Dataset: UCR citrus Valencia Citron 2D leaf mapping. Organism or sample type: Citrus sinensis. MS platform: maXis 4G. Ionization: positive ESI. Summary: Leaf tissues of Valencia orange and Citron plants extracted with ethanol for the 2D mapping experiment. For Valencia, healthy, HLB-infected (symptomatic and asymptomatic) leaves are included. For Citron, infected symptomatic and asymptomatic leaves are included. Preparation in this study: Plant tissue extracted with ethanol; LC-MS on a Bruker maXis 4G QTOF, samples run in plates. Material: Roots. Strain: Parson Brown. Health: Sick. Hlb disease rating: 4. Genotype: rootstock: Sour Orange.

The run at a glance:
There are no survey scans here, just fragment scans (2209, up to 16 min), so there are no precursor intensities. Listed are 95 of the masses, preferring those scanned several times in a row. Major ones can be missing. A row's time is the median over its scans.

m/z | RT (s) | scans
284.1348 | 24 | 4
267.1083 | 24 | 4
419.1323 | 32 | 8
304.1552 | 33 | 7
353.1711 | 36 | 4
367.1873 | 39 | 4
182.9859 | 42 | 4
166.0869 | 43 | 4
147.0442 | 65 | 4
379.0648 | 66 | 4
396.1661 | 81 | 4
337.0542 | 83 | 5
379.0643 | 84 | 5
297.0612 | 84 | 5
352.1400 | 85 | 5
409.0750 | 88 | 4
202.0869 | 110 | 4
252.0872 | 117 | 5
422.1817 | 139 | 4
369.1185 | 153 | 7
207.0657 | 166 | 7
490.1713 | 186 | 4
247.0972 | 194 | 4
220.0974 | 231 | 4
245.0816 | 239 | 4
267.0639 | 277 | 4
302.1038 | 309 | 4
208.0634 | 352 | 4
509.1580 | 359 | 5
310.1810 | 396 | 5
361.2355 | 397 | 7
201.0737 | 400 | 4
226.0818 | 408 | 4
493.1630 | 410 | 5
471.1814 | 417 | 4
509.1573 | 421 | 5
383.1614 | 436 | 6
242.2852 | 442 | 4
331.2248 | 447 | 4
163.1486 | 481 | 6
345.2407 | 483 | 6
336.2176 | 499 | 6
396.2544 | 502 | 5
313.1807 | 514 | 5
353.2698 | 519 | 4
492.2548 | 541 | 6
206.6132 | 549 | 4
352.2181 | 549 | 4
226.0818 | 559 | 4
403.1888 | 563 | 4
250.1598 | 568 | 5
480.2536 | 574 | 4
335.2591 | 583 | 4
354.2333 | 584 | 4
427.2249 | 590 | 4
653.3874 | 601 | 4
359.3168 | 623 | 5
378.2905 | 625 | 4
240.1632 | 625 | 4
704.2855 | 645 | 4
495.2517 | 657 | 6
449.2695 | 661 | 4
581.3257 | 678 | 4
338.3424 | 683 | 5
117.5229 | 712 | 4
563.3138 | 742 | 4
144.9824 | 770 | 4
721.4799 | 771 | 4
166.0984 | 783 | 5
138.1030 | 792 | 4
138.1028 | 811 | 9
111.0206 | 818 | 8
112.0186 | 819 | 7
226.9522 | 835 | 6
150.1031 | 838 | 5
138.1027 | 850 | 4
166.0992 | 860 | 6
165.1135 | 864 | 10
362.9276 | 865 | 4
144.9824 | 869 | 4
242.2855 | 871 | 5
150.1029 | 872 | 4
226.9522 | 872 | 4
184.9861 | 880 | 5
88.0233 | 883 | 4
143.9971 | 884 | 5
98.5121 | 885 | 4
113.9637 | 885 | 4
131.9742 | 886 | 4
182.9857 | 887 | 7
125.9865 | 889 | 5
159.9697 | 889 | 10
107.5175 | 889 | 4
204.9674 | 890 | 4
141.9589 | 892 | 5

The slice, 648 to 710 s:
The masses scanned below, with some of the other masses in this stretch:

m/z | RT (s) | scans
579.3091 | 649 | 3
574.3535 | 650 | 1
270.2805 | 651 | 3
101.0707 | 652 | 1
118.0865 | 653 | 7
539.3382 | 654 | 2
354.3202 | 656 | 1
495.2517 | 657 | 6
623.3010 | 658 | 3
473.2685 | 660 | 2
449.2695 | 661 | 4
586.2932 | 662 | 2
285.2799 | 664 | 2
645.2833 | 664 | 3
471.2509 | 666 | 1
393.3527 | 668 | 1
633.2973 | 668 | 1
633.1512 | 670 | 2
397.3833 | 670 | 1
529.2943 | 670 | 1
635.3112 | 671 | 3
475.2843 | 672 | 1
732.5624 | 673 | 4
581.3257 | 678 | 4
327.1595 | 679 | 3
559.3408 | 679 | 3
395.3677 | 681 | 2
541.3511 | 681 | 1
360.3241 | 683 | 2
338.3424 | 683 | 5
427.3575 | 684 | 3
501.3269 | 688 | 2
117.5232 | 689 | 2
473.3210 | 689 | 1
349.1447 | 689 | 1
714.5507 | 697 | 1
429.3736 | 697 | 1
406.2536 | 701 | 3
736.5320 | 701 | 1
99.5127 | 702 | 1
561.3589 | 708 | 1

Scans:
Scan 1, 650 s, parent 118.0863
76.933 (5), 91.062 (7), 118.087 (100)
Ion formula C5H12NO2+; adduct and structure open. A better scan would help confirm this.

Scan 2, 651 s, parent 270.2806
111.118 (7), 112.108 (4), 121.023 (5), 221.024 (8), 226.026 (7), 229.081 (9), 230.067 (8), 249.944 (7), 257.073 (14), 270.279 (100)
Tentative composition C17H36NO+. A better scan would help confirm this.

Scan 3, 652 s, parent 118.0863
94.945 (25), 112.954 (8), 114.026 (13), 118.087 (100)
Tentative composition C5H12NO2+.

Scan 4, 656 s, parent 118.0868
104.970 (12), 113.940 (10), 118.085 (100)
Tentative composition C5H12NO2+. A better scan would help confirm this.

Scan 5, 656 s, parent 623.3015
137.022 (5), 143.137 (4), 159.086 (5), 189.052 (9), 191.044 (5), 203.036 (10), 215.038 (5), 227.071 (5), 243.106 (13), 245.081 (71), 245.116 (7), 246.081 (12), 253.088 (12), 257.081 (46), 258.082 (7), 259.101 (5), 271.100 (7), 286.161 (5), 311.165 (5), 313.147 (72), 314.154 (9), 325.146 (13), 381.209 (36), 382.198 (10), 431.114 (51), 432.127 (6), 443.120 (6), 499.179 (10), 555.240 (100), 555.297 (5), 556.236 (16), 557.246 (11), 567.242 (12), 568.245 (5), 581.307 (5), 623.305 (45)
Likely formula C39H42O7 ([M+H]+, ion C39H43O7+). A better scan would help confirm this.
Annotated peaks:
- 623.305 C39H43O7+ (precursor)
- 555.240 C34H35O7+
- 431.114 C25H19O7+
- 311.165 C20H23O3+
- 257.081 C15H13O4+
- 245.081 C14H13O4+
- 227.071 C14H11O3+

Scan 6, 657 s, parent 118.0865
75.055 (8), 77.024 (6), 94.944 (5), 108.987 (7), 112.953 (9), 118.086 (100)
Tentative composition C5H12NO2+.

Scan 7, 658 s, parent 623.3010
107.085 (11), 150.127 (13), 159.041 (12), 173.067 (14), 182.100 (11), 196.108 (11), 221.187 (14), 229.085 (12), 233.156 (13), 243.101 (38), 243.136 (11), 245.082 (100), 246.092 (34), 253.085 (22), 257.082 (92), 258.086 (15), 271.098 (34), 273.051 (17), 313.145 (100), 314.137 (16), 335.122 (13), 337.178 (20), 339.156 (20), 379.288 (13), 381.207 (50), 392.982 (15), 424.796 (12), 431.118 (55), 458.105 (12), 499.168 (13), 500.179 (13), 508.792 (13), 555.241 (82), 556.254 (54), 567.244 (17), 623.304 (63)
Ion formula C39H43O7+; adduct and structure open. A better scan would help confirm this.

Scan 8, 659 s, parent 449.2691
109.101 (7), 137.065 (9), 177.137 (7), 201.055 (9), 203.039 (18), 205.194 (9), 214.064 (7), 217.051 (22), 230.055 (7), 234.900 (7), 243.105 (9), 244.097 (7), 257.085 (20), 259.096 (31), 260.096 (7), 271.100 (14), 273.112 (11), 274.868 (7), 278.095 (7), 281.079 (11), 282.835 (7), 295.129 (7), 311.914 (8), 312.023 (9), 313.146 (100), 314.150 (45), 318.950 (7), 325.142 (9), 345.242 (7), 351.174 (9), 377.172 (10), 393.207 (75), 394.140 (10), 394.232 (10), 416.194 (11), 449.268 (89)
Precursor loses C4H8 to 393.207. Small ions: 109.101 C8H13+.

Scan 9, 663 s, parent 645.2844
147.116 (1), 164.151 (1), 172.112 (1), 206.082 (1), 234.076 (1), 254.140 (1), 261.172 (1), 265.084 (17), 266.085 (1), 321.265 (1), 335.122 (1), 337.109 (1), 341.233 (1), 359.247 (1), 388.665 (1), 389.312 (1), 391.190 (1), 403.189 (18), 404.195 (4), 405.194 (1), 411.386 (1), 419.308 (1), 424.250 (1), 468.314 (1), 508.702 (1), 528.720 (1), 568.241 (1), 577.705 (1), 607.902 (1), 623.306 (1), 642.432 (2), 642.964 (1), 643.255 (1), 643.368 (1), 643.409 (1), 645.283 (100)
Likely formula C39H42O7 ([M+Na]+, ion C39H42NaO7+). Another ion of the same compound would help confirm this.
Annotated peaks:
- 645.283 C39H42NaO7+ (precursor)
- 403.189 C24H28NaO4+
- 391.190 C25H27O4+
- 341.233 C19H33O5+
- 265.084 C15H14NaO3+

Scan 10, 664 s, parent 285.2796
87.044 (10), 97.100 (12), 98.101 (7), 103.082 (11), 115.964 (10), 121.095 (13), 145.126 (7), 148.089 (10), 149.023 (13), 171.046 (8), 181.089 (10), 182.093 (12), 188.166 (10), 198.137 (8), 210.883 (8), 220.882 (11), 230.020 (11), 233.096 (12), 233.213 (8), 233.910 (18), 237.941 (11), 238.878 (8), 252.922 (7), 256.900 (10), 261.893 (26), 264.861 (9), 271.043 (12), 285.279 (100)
Tentative composition C18H37O2+. A better scan would help confirm this. Much of the strong signal is not assigned to this ion.

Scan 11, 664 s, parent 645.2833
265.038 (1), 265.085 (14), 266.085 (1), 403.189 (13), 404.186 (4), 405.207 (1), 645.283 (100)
Likely formula C39H42O7 ([M+Na]+, ion C39H42NaO7+). Another ion of the same compound would help confirm this.
Annotated peaks:
- 645.283 C39H42NaO7+ (precursor)
- 403.189 C24H28NaO4+
- 265.085 C15H14NaO3+

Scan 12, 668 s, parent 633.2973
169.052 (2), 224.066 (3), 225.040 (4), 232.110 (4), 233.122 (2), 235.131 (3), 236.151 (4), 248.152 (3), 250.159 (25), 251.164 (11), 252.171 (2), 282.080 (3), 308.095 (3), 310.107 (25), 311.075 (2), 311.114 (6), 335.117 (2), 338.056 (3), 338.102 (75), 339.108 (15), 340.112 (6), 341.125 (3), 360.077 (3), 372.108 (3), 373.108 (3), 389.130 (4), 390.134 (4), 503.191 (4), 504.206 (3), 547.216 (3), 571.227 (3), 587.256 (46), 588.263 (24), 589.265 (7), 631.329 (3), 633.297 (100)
Formula candidates: C31H45N4O8S+, score 0.09. Precursor loses C2H6O to 587.256.

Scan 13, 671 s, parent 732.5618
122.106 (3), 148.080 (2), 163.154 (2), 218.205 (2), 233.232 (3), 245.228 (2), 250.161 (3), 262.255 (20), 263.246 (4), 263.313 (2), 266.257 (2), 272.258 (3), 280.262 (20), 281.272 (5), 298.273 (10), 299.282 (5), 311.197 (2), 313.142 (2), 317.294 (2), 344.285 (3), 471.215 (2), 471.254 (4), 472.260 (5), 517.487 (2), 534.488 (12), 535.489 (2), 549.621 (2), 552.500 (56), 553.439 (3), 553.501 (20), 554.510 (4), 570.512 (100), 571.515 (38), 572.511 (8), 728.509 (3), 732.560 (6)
Likely the lipid HexCer 34:1;O4 (C40H77NO10, [M+H]+). A better scan would help confirm this.
Annotated peaks:
- 732.560 C40H78NO10+ (precursor)
- 570.512 C34H68NO5+
- 553.501 C38H65O2+
- 552.500 C34H66NO4+
- 534.488 C34H64NO3+

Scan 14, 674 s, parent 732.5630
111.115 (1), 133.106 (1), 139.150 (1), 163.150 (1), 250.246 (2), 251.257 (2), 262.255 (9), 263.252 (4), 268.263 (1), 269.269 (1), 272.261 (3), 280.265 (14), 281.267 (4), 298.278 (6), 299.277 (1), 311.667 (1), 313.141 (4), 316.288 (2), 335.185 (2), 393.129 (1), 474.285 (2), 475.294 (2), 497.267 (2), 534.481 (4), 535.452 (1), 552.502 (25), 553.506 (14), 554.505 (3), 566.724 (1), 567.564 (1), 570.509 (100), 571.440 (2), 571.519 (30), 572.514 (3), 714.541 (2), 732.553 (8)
Likely the lipid HexCer 34:1;O4 (C40H77NO10, [M+H]+). A better scan would help confirm this.
Annotated peaks:
- 570.509 C34H68NO5+
- 280.265 C18H34NO+

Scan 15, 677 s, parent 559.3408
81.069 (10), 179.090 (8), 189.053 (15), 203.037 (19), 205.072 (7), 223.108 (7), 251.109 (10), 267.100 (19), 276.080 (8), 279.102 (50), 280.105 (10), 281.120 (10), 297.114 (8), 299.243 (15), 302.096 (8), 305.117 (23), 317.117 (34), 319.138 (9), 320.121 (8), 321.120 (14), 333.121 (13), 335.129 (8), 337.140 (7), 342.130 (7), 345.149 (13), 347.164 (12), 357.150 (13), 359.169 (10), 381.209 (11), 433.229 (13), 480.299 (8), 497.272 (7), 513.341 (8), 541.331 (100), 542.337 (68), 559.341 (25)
Precursor loses H2O to 541.331. Small ions: 81.069 C6H9+.

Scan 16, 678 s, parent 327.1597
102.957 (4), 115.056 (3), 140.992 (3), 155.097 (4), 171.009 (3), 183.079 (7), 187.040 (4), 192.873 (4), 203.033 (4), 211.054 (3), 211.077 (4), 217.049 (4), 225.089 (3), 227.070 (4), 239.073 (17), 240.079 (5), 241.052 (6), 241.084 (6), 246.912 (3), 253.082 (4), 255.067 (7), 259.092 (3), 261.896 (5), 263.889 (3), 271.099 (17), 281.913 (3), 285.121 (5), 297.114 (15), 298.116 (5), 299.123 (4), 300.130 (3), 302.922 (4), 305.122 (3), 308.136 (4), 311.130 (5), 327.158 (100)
Likely formula C20H22O4 ([M+H]+, ion C20H23O4+).

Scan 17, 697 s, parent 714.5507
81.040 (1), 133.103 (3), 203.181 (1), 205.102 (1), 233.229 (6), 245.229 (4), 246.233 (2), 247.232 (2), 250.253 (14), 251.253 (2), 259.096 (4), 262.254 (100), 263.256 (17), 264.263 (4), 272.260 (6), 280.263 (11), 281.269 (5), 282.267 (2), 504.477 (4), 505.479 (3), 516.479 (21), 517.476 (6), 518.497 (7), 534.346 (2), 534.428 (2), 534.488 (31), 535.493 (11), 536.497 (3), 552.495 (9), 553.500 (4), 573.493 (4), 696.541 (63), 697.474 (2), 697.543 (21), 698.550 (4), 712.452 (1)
Tentatively the lipid HexCer 34:2;O3 (C40H75NO9, [M+H]+).
Annotated peaks:
- 696.541 C40H74NO8+
- 534.488 C34H64NO3+
- 517.476 C38H61+
- 516.479 C34H62NO2+
- 280.263 C18H34NO+
- 262.254 C18H32N+
- 250.253 C17H32N+

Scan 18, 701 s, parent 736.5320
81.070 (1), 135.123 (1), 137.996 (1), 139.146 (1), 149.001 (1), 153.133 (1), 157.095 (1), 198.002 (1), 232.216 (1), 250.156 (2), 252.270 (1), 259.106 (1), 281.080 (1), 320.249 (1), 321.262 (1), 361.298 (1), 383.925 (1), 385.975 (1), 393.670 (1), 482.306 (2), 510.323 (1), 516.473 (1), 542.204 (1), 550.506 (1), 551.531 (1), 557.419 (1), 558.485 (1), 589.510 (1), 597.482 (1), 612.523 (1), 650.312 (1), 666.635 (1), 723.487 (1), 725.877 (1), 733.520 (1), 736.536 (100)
Elutes with scan 17, and the two masses fit one molecule, C40H75NO9, as [M+H]+ there and [M+Na]+ here. The ion is then C40H75NNaO9+.

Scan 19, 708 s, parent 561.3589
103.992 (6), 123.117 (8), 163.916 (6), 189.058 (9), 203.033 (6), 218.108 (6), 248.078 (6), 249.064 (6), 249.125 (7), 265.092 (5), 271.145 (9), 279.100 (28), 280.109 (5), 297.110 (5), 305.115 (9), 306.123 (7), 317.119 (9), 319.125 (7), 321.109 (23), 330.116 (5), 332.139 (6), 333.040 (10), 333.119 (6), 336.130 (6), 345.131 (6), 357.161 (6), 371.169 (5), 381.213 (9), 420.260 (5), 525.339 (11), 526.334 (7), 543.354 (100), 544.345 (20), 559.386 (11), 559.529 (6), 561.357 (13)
Precursor loses 2 H2O to 525.339. Small ions: 123.117 C9H15+.

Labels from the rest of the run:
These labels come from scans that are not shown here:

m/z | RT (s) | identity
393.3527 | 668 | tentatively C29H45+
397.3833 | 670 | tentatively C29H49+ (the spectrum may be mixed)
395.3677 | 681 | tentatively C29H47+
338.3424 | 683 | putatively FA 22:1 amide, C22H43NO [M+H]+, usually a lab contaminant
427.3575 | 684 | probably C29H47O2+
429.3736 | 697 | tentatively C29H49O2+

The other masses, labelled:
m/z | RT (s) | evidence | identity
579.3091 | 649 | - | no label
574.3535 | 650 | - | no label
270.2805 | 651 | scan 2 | tentatively C17H36NO+
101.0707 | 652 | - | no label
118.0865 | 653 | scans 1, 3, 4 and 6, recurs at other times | probably C5H12NO2+ (perhaps background, or a peak's tail)
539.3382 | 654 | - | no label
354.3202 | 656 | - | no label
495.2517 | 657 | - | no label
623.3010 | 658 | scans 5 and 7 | probably C39H42O7 [M+H]+
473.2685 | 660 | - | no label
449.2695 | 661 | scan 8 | no label
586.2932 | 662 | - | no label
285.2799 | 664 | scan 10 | tentatively C18H37O2+ (the spectrum may be mixed)
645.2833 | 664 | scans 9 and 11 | probably C39H42O7 [M+Na]+
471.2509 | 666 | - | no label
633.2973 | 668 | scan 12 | no label
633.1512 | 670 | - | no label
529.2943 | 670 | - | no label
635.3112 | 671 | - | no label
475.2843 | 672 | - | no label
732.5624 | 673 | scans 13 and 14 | likely HexCer 34:1;O4, C40H77NO10 [M+H]+
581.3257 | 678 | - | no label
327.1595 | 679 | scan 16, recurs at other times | probably C20H22O4 [M+H]+ (perhaps background, or a peak's tail)
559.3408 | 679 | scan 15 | no label
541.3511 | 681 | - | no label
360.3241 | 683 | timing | probably [M+Na]+ of the molecule that gives 338.3424 (putatively FA 22:1 amide), usually a lab contaminant
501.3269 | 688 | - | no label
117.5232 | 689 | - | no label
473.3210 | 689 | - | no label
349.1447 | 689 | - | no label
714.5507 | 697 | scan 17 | tentatively HexCer 34:2;O3, C40H75NO9 [M+H]+
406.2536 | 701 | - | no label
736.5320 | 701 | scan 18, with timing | probably [M+Na]+ of the molecule that gives 714.5507 (tentatively HexCer 34:2;O3)
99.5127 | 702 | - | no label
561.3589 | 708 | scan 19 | no label

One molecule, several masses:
- At 683 s, 2 masses probably come from one molecule, putatively FA 22:1 amide (C22H43NO), usually a lab contaminant: 338.3424 [M+H]+ and 360.3241 [M+Na]+.
- At 697 s, 2 masses probably come from one molecule, tentatively HexCer 34:2;O3 (C40H75NO9): 714.5507 [M+H]+ and 736.5320 [M+Na]+.